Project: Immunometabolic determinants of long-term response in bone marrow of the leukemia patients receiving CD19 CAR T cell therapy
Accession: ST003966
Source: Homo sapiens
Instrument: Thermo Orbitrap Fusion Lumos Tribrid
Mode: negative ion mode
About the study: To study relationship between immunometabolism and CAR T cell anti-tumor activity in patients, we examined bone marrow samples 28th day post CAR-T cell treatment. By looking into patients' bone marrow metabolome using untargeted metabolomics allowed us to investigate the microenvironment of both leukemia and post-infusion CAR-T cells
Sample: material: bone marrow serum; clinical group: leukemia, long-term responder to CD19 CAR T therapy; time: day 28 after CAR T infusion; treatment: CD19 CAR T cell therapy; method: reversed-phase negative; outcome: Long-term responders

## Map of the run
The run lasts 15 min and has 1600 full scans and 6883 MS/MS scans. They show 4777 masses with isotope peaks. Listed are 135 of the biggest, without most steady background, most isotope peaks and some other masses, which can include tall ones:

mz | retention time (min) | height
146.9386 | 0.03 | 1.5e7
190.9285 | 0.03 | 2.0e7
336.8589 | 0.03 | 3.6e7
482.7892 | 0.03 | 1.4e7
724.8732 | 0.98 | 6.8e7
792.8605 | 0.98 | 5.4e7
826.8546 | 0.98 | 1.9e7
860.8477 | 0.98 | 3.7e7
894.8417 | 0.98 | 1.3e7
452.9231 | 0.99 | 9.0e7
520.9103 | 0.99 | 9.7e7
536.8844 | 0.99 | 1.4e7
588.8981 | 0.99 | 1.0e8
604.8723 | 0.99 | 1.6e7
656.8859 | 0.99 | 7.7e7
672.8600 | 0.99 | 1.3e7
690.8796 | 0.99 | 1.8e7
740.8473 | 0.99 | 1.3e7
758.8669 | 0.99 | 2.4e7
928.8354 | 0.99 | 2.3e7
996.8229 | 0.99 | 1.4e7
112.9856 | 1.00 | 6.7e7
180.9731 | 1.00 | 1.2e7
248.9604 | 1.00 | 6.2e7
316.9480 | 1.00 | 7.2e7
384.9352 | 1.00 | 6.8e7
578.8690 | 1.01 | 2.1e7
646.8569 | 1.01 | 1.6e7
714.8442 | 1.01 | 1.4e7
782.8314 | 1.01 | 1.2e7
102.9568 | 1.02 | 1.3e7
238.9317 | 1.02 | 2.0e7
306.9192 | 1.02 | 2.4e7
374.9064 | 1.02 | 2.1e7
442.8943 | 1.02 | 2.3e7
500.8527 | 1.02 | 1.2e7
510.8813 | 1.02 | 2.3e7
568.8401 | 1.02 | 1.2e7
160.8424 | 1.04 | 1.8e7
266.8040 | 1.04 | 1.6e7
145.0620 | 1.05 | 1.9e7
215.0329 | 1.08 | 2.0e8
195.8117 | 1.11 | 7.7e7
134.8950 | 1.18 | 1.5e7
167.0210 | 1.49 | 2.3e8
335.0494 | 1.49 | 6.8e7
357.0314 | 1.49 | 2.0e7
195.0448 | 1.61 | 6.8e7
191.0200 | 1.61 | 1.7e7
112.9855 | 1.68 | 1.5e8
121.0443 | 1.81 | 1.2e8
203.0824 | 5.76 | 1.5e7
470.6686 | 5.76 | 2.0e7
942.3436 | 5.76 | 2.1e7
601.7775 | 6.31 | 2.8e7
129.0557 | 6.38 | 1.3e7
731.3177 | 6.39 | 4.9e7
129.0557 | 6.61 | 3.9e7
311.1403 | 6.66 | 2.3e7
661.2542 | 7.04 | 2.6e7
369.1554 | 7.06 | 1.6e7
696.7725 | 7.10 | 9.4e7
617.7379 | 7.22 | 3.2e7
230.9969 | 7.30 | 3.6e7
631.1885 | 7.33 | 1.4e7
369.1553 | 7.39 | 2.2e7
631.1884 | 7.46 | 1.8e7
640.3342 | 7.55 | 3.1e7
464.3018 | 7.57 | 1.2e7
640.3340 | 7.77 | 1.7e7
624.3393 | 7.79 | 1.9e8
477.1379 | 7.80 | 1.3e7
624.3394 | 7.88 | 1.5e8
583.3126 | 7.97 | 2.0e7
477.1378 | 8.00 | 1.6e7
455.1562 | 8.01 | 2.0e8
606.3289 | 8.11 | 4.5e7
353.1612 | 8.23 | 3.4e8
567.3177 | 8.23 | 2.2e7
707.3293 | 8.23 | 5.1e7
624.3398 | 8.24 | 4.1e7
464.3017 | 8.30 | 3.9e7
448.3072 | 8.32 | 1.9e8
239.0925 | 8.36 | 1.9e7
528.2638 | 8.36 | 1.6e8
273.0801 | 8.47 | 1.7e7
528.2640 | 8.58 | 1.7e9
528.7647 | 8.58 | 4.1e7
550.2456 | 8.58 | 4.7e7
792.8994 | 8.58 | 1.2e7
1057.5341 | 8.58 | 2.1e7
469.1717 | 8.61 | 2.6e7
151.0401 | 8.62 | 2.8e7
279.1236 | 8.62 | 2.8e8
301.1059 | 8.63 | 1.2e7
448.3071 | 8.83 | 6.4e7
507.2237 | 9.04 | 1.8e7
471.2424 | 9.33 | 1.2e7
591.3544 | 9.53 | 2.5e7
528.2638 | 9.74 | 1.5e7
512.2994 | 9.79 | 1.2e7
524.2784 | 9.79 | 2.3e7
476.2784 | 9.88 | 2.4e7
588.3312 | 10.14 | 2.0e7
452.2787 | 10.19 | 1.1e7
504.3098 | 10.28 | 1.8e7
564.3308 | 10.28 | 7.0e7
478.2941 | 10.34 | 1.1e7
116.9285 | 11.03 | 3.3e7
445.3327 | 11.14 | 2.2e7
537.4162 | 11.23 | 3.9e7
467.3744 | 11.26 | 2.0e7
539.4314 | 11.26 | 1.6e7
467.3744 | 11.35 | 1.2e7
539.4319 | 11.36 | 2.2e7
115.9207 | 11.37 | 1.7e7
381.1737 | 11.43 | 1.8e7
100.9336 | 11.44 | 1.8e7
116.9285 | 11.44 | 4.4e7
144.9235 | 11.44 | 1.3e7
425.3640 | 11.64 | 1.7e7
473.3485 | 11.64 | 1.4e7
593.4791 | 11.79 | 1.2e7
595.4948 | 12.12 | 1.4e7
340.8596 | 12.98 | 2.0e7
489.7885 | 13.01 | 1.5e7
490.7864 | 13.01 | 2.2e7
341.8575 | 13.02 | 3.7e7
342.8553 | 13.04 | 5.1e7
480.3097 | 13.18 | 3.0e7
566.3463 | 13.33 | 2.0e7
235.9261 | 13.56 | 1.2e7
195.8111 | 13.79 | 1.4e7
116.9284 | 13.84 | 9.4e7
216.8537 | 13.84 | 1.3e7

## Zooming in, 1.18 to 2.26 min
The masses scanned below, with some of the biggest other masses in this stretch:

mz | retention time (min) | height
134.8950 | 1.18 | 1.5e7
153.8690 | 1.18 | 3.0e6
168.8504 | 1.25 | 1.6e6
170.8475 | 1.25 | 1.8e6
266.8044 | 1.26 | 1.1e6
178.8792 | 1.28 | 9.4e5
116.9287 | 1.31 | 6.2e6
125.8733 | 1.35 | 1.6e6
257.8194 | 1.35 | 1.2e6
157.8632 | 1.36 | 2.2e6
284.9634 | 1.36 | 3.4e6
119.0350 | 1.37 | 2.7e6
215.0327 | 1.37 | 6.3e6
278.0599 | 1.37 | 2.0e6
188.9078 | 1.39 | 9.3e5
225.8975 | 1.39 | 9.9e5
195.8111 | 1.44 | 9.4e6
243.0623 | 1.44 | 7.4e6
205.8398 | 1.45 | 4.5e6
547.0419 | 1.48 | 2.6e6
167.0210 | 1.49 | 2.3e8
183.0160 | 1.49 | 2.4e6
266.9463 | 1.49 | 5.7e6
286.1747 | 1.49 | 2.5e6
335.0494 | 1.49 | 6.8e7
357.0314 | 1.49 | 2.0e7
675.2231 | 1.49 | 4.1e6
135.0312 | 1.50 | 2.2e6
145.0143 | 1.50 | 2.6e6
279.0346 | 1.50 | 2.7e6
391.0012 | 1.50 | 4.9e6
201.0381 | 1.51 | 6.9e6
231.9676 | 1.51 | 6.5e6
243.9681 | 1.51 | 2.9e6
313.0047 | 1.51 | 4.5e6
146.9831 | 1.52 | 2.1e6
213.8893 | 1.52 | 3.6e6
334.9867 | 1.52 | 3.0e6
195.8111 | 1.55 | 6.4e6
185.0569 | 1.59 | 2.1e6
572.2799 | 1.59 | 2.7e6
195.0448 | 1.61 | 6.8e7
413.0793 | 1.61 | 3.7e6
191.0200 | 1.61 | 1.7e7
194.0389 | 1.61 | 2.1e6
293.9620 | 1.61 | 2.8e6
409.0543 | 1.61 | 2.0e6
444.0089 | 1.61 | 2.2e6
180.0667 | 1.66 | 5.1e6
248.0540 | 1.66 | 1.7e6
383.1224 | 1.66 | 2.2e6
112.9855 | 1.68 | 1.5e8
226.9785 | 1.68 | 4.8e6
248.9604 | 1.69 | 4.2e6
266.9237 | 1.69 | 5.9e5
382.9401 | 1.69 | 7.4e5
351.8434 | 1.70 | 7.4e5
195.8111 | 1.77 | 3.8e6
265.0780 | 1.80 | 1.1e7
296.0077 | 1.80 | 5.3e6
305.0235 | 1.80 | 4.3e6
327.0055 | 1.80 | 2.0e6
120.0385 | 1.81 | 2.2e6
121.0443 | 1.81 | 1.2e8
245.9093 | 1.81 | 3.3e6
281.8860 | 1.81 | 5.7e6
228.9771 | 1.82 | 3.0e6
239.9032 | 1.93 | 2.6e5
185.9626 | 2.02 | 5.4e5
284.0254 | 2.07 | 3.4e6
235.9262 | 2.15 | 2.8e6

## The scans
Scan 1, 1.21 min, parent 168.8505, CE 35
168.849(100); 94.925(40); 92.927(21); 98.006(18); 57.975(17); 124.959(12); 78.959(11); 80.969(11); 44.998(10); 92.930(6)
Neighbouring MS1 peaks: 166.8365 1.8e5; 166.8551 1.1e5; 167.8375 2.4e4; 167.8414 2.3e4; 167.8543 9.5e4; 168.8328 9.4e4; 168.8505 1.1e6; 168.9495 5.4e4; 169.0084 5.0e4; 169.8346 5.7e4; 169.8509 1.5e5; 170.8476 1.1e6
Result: Reads as inorganic or metal-containing ion. Estimated probability 0.80.

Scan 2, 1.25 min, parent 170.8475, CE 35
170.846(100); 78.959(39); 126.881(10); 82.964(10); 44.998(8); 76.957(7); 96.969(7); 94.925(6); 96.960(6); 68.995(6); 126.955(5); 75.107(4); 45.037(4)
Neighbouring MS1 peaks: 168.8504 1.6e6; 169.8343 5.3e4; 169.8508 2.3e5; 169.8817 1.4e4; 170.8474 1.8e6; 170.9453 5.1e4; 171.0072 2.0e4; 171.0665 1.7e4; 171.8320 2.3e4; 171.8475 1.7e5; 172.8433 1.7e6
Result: Reads as inorganic or metal-containing ion. Estimated probability 0.80.

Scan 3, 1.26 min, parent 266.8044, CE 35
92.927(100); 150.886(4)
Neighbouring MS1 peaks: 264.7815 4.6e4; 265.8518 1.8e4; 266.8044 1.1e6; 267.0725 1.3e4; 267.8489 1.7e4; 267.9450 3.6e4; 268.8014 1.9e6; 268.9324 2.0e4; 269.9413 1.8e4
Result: Probably not a sample metabolite as such: salt cluster ion, Cl5Na4-. Estimated probability 0.96.

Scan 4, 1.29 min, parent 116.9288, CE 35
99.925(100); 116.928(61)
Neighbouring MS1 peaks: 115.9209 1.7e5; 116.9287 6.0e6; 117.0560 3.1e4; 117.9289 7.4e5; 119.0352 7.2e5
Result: Reads as inorganic or metal-containing ion. This scan alone may not settle the call. Estimated probability 0.77.

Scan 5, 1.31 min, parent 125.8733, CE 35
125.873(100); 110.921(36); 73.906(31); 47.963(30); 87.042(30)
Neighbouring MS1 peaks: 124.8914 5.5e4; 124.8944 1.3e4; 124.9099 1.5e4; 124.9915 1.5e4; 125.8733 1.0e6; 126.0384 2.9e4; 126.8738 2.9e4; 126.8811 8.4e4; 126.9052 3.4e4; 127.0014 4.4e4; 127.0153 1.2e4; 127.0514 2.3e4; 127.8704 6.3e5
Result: Reads as inorganic or metal-containing ion. Estimated probability 0.65.

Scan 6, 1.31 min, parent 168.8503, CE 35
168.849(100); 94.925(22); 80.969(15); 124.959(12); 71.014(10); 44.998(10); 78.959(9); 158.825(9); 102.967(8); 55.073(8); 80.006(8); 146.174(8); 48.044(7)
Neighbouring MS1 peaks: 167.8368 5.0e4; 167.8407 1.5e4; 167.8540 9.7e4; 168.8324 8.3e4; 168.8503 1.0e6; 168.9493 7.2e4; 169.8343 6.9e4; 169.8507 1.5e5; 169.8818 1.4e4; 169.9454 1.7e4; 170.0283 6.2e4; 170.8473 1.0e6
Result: Reads as inorganic or metal-containing ion. Estimated probability 0.80.

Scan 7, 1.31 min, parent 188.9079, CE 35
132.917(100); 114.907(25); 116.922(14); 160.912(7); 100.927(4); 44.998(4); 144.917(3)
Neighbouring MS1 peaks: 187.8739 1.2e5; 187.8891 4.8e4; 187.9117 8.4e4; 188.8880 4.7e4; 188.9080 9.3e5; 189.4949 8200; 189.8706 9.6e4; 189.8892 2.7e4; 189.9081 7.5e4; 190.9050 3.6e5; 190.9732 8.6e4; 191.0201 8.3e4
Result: Reads as inorganic or metal-containing ion. Estimated probability 0.80.

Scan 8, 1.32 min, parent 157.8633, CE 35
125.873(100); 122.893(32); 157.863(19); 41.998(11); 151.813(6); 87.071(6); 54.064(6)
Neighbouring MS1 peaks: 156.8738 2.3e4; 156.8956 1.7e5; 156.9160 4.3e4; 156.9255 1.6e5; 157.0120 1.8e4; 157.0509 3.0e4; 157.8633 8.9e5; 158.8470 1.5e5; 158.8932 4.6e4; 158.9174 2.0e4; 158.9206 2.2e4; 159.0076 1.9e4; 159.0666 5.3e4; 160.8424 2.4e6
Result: Reads as inorganic or metal-containing ion. This scan alone may not settle the call. Estimated probability 0.78.

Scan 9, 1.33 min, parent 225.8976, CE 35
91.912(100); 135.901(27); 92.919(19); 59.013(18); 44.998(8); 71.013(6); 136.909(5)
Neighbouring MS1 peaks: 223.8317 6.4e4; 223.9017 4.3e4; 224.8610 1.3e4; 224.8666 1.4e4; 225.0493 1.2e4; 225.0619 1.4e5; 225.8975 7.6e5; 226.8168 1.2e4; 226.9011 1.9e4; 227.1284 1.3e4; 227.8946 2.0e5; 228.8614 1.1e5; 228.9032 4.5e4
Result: Reads as inorganic or metal-containing ion. Estimated probability 0.80.

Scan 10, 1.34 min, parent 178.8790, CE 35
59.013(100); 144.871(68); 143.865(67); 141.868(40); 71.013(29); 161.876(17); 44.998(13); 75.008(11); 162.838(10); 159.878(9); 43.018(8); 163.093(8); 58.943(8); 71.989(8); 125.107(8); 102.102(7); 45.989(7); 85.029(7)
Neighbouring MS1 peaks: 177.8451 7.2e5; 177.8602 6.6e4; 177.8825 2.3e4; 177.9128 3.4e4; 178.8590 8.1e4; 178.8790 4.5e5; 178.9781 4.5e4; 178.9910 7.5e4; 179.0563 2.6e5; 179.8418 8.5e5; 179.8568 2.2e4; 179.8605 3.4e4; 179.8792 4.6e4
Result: Reads as inorganic or metal-containing ion. Estimated probability 0.80. The spectrum may be mixed.

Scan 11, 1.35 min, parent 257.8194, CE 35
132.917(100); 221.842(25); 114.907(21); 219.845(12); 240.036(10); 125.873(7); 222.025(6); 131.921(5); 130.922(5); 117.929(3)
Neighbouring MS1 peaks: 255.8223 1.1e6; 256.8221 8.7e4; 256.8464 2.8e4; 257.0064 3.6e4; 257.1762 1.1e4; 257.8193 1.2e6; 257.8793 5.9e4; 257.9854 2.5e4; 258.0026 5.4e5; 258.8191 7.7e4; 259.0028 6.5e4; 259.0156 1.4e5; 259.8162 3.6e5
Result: Reads as inorganic or metal-containing ion. Estimated probability 0.80.

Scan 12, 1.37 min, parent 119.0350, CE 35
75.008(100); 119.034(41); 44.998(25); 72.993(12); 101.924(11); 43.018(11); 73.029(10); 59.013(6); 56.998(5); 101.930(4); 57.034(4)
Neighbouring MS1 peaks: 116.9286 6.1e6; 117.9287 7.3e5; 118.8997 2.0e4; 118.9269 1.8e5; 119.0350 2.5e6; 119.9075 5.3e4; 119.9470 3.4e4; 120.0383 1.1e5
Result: The ion is C4H7O4-. Estimated probability 1.00. Class: Organooxygen compounds.
Assigned peaks:
  43.018 = C2H3O- (C2H4O3 lost)
  44.998 = CHO2- (C3H6O2 lost)
  56.998 = C2HO2- (C2H6O2 lost)
  59.013 = C2H3O2- (C2H4O2 lost)
  72.993 = C2HO3- (C2H6O lost)
  73.029 = C3H5O2- (CH2O2 lost)
  75.008 = C2H3O3- (C2H4O lost)
  119.034 = C4H7O4- (precursor)

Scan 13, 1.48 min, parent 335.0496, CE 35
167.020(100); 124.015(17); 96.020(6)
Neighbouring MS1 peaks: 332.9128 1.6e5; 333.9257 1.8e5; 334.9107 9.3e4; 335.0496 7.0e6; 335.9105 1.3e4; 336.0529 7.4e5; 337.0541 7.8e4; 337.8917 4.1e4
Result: The ion is C10H7N8O6-. Estimated probability 0.95.
Assigned peaks:
  96.020 = C3H2N3O-
  124.015 = C4H2N3O2-
  167.020 = C5H3N4O3- (C5H4N4O3 lost)

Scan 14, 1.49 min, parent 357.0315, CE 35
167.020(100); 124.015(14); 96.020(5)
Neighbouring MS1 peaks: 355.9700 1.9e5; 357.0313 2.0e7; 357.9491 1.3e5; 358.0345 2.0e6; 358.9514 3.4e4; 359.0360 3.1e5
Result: The ion is C10H6N8NaO6-. This ion alone may not settle the call. Estimated probability 0.96.
Assigned peaks:
  96.020 = C3H2N3O-
  124.015 = C4H2N3O2-
  167.020 = C5H3N4O3- (C5H3N4NaO3 lost)

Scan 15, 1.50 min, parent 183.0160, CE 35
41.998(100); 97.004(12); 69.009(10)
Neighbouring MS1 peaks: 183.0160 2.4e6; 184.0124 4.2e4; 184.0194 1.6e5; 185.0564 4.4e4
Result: Likely formula C5H4N4O4 ([M-H]-, ion C5H3N4O4-). Estimated probability 0.99.
Candidates for C5H4N4O4 [M-H]-, with the chance of each:
  1,3,6,8-Tetraazaspiro[4.4]nonane-2,4,7,9-tetrone, O=C1NC(=O)C2(N1)NC(=O)NC2=O: 0.24
  5-Hydroxyisourate, O=C1N=C(O)C2(O)NC(O)=NC2=N1: 0.18
  O=C1NC(=O)C23NC(=O)NC2(N1)O3: 0.08
  4-hydroxy-3,9-dihydropurine-2,6,8-trione, O=C1N=C2C(=O)NC(=O)NC2(O)N1: 0.03
  other: 0.47
Assigned peaks:
  41.998 = CNO- (C4H3N3O3 lost)
  69.009 = C2HN2O- (C3H2N2O3 lost)
  97.004 = C3HN2O2- (C2H2N2O2 lost)

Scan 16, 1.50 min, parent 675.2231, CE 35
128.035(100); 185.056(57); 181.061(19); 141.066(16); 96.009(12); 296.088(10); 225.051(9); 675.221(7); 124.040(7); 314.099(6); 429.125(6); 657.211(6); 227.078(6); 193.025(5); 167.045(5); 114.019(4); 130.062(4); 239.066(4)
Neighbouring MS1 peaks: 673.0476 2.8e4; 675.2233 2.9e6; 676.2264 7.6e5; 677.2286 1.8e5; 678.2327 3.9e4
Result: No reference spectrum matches. No formula scored well.

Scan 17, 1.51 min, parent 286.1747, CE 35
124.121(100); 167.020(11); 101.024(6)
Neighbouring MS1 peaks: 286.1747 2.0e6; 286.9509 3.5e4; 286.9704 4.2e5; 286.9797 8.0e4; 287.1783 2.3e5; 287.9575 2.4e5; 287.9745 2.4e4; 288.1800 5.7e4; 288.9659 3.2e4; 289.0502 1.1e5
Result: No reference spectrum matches. No formula scored well. Mass differences fit C6H10O5 to 124.121.

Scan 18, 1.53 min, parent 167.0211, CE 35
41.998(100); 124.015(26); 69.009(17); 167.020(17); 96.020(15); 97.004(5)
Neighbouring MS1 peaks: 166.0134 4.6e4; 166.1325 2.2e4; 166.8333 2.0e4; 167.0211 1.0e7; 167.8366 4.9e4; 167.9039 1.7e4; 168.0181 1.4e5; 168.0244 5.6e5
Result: [M-H]- of Uric acid (C5H4N4O3); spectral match. Oc1nc(O)c2nc(O)[nH]c2n1. Compound class: Organoheterocyclic compounds > Imidazopyrimidines.
Assigned peaks:
  41.998 = CNO- (C4H3N3O2 lost)
  69.009 = C2HN2O- (C3H2N2O2 lost)
  96.020 = C3H2N3O- (C2HNO2 lost)
  97.004 = C3HN2O2- (C2H2N2O lost)
  124.015 = C4H2N3O2- (HNCO lost)
  167.020 = C5H3N4O3- (precursor)

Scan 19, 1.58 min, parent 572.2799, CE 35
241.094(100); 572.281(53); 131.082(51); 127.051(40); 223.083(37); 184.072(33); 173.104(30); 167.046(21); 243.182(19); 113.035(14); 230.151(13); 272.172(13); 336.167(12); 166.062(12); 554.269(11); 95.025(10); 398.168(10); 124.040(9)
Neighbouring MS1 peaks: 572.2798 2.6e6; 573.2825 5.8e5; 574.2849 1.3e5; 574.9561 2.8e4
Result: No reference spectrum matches. No formula scored well.

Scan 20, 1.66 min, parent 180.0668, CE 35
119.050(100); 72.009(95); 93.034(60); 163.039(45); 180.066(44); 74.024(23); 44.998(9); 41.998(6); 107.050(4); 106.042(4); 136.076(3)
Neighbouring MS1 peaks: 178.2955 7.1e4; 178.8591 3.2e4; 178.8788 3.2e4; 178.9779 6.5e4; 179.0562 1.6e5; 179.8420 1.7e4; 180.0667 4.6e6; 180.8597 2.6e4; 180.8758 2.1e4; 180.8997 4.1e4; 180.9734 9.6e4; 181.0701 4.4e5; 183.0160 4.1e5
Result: [M-H]-, C9H11NO3, NC(Cc1ccc(O)cc1)C(=O)O, Tyrosine [level 2]. Class: Organic acids and derivatives > Carboxylic acids and derivatives.
Assigned peaks:
  41.998 = CNO- (C8H10O2 lost)
  44.998 = CHO2- (C8H9NO lost)
  72.009 = C2H2NO2- (C7H8O lost)
  74.024 = C2H4NO2- glycinate
  93.034 = C6H5O- from *c1ccc(O)cc1
  107.050 = C7H7O- from *Cc1ccc(O)cc1
  119.050 = C8H7O- (CH3NO2 lost)
  163.039 = C9H7O3- (NH3 lost)
  180.066 = C9H10NO3- (precursor)

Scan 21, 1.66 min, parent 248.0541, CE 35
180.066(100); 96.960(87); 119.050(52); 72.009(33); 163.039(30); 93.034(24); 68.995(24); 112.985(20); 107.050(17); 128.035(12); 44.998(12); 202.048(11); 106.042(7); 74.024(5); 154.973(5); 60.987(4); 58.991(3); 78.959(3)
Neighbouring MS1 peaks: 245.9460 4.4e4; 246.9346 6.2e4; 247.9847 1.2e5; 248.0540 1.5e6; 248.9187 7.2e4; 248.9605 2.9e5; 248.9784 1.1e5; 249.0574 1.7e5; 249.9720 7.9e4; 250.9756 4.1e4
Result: Comes out with scan 20, and together they fit one molecule, C9H11NO3, as [M-H]- there and [M-H+HCOONa]- here. So this ion is probably C10H11NNaO5-.
Assigned peaks:
  44.998 = CHO2-
  68.995 = CH2NaO2- (C9H9NO3 lost)
  72.009 = C2H2NO2- (C8H9NaO3 lost)
  74.024 = C2H4NO2- (C8H7NaO3 lost)
  93.034 = C6H5O- (C4H6NNaO4 lost)
  107.050 = C7H7O- (C3H4NNaO4 lost)
  112.985 = C2H2NaO4- (C8H9NO lost)
  119.050 = C8H7O- (C2H4NNaO4 lost)
  128.035 = C5H6NO3- (C5H5NaO2 lost)
  163.039 = C9H7O3- (CH4NNaO2 lost)
  180.066 = C9H10NO3- (CHNaO2 lost)
  202.048 = C9H9NNaO3- (CH2O2 lost)

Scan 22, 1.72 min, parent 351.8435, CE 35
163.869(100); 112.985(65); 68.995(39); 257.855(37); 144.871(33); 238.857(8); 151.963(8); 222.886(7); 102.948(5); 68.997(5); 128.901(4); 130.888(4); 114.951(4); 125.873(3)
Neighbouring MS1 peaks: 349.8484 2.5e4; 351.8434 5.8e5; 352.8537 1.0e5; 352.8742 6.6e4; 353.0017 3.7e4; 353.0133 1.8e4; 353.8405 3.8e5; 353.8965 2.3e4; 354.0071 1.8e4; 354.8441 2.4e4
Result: Reads as inorganic or metal-containing ion. Estimated probability 0.80.

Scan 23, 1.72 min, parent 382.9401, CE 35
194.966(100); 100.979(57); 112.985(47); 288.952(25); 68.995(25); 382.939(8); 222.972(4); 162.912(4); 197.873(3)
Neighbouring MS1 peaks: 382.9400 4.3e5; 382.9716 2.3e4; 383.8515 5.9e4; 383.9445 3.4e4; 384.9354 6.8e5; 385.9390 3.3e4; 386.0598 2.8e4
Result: Reads as inorganic or metal-containing ion. Estimated probability 0.80.

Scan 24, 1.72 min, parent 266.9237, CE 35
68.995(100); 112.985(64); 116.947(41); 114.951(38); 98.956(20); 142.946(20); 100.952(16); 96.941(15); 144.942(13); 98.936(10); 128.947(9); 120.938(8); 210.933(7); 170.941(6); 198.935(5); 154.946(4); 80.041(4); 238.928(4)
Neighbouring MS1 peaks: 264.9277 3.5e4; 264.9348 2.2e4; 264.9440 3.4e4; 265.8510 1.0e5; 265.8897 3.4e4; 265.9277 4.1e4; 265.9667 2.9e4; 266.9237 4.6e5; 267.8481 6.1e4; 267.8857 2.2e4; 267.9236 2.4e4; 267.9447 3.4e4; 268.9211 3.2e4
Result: Reads as inorganic or metal-containing ion. Estimated probability 0.65.

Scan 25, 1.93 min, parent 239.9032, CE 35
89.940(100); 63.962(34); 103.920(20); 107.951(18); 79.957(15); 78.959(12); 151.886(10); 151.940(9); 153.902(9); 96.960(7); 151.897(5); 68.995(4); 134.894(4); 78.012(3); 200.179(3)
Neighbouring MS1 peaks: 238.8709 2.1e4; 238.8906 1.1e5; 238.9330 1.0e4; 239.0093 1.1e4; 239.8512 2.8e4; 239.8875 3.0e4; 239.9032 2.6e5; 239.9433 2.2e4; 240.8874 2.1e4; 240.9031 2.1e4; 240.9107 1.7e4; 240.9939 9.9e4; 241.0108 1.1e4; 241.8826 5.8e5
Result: Reads as inorganic or metal-containing ion. Estimated probability 0.65.

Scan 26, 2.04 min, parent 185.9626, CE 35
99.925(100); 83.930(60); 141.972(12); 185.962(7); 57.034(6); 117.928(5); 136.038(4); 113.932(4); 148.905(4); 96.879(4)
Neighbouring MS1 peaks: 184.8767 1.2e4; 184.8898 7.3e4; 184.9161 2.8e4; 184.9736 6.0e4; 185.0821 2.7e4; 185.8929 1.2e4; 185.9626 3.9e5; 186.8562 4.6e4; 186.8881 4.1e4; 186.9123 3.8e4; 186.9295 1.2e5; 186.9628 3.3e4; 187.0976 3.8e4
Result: Reads as inorganic or metal-containing ion. Estimated probability 0.80.

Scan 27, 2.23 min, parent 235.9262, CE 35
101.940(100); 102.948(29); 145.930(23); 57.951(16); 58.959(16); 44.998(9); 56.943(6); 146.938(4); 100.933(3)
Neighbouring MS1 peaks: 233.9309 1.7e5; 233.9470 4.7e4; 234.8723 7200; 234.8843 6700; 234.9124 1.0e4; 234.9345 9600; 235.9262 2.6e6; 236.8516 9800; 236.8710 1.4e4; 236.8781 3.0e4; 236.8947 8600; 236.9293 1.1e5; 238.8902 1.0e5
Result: Reads as inorganic or metal-containing ion. Estimated probability 0.80.

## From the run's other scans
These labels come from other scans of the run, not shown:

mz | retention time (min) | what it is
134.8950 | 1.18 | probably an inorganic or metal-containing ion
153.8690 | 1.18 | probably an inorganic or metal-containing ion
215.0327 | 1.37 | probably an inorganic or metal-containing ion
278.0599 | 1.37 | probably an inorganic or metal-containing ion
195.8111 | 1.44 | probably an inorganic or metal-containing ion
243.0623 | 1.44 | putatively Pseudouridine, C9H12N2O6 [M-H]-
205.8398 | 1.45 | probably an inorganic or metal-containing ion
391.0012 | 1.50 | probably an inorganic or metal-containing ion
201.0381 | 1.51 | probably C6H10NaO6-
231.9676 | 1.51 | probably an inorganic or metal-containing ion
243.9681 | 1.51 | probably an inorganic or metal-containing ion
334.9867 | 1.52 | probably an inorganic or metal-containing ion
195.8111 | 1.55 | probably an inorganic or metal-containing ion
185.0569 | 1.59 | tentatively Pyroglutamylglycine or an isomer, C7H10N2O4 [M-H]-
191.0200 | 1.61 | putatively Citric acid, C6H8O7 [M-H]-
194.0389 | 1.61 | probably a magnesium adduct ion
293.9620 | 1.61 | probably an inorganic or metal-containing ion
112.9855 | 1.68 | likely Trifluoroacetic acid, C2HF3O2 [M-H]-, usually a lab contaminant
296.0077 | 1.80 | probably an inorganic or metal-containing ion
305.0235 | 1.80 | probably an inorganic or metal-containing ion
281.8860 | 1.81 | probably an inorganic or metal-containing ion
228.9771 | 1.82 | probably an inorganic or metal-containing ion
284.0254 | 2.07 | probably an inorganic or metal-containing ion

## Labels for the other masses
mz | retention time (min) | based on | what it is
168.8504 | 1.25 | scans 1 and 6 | probably an inorganic or metal-containing ion
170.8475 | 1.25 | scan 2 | probably an inorganic or metal-containing ion
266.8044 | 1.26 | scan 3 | probably a salt cluster ion
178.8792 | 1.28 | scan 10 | probably an inorganic or metal-containing ion
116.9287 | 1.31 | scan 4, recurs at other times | probably an inorganic or metal-containing ion (perhaps background, or a peak's tail)
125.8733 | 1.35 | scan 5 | probably an inorganic or metal-containing ion
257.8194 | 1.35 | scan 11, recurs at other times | probably an inorganic or metal-containing ion (perhaps background, or a peak's tail)
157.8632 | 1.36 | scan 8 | probably an inorganic or metal-containing ion
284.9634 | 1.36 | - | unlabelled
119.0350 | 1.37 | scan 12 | C4H7O4-
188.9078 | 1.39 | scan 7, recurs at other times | probably an inorganic or metal-containing ion (perhaps background, or a peak's tail)
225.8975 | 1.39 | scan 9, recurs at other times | probably an inorganic or metal-containing ion (perhaps background, or a peak's tail)
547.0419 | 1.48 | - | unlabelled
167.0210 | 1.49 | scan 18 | putatively Uric acid, C5H4N4O3 [M-H]-
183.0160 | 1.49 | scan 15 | probably C5H4N4O4 [M-H]-
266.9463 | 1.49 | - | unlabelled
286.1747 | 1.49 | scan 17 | unlabelled
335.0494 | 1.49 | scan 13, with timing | probably [2M-H]- of the molecule that gives 167.0210 (putatively Uric acid)
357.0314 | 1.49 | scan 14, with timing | probably [2M+Na-2H]- of the molecule that gives 167.0210 (putatively Uric acid)
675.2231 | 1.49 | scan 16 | unlabelled
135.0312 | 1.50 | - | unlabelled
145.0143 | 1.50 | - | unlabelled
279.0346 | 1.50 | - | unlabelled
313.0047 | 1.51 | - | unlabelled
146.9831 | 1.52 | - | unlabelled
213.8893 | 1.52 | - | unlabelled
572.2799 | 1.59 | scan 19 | unlabelled
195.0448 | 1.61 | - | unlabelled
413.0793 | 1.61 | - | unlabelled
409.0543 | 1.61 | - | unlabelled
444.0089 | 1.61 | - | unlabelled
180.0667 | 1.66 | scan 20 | putatively Tyrosine, C9H11NO3 [M-H]-
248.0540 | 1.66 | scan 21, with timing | probably [M-H+HCOONa]- of the molecule that gives 180.0667 (putatively Tyrosine)
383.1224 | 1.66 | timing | probably [2M+Na-2H]- of the molecule that gives 180.0667 (putatively Tyrosine)
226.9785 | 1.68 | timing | probably [2M-H]- of the molecule that gives 112.9855 (likely Trifluoroacetic acid), usually a lab contaminant
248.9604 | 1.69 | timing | probably [2M+Na-2H]- of the molecule that gives 112.9855 (likely Trifluoroacetic acid), usually a lab contaminant
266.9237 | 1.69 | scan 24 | probably an inorganic or metal-containing ion
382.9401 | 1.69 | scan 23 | probably an inorganic or metal-containing ion
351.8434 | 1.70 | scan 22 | probably an inorganic or metal-containing ion
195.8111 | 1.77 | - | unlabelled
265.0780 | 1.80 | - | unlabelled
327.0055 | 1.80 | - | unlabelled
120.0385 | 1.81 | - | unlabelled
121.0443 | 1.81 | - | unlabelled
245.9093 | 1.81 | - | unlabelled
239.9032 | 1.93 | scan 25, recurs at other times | probably an inorganic or metal-containing ion (perhaps background, or a peak's tail)
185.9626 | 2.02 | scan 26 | probably an inorganic or metal-containing ion
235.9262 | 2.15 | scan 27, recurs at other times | probably an inorganic or metal-containing ion (perhaps background, or a peak's tail)

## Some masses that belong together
- At 1.49 min, 3 masses probably come from one molecule, putatively Uric acid (C5H4N4O3): 167.0210 [M-H]-, 335.0494 [2M-H]- and 357.0314 [2M+Na-2H]-.
- At 1.66 min, 3 masses probably come from one molecule, putatively Tyrosine (C9H11NO3): 180.0667 [M-H]-, 248.0540 [M-H+HCOONa]- and 383.1224 [2M+Na-2H]-.
- At 1.68 min, 3 masses probably come from one molecule, likely Trifluoroacetic acid (C2HF3O2), usually a lab contaminant: 112.9855 [M-H]-, 226.9785 [2M-H]- and 248.9604 [2M+Na-2H]-.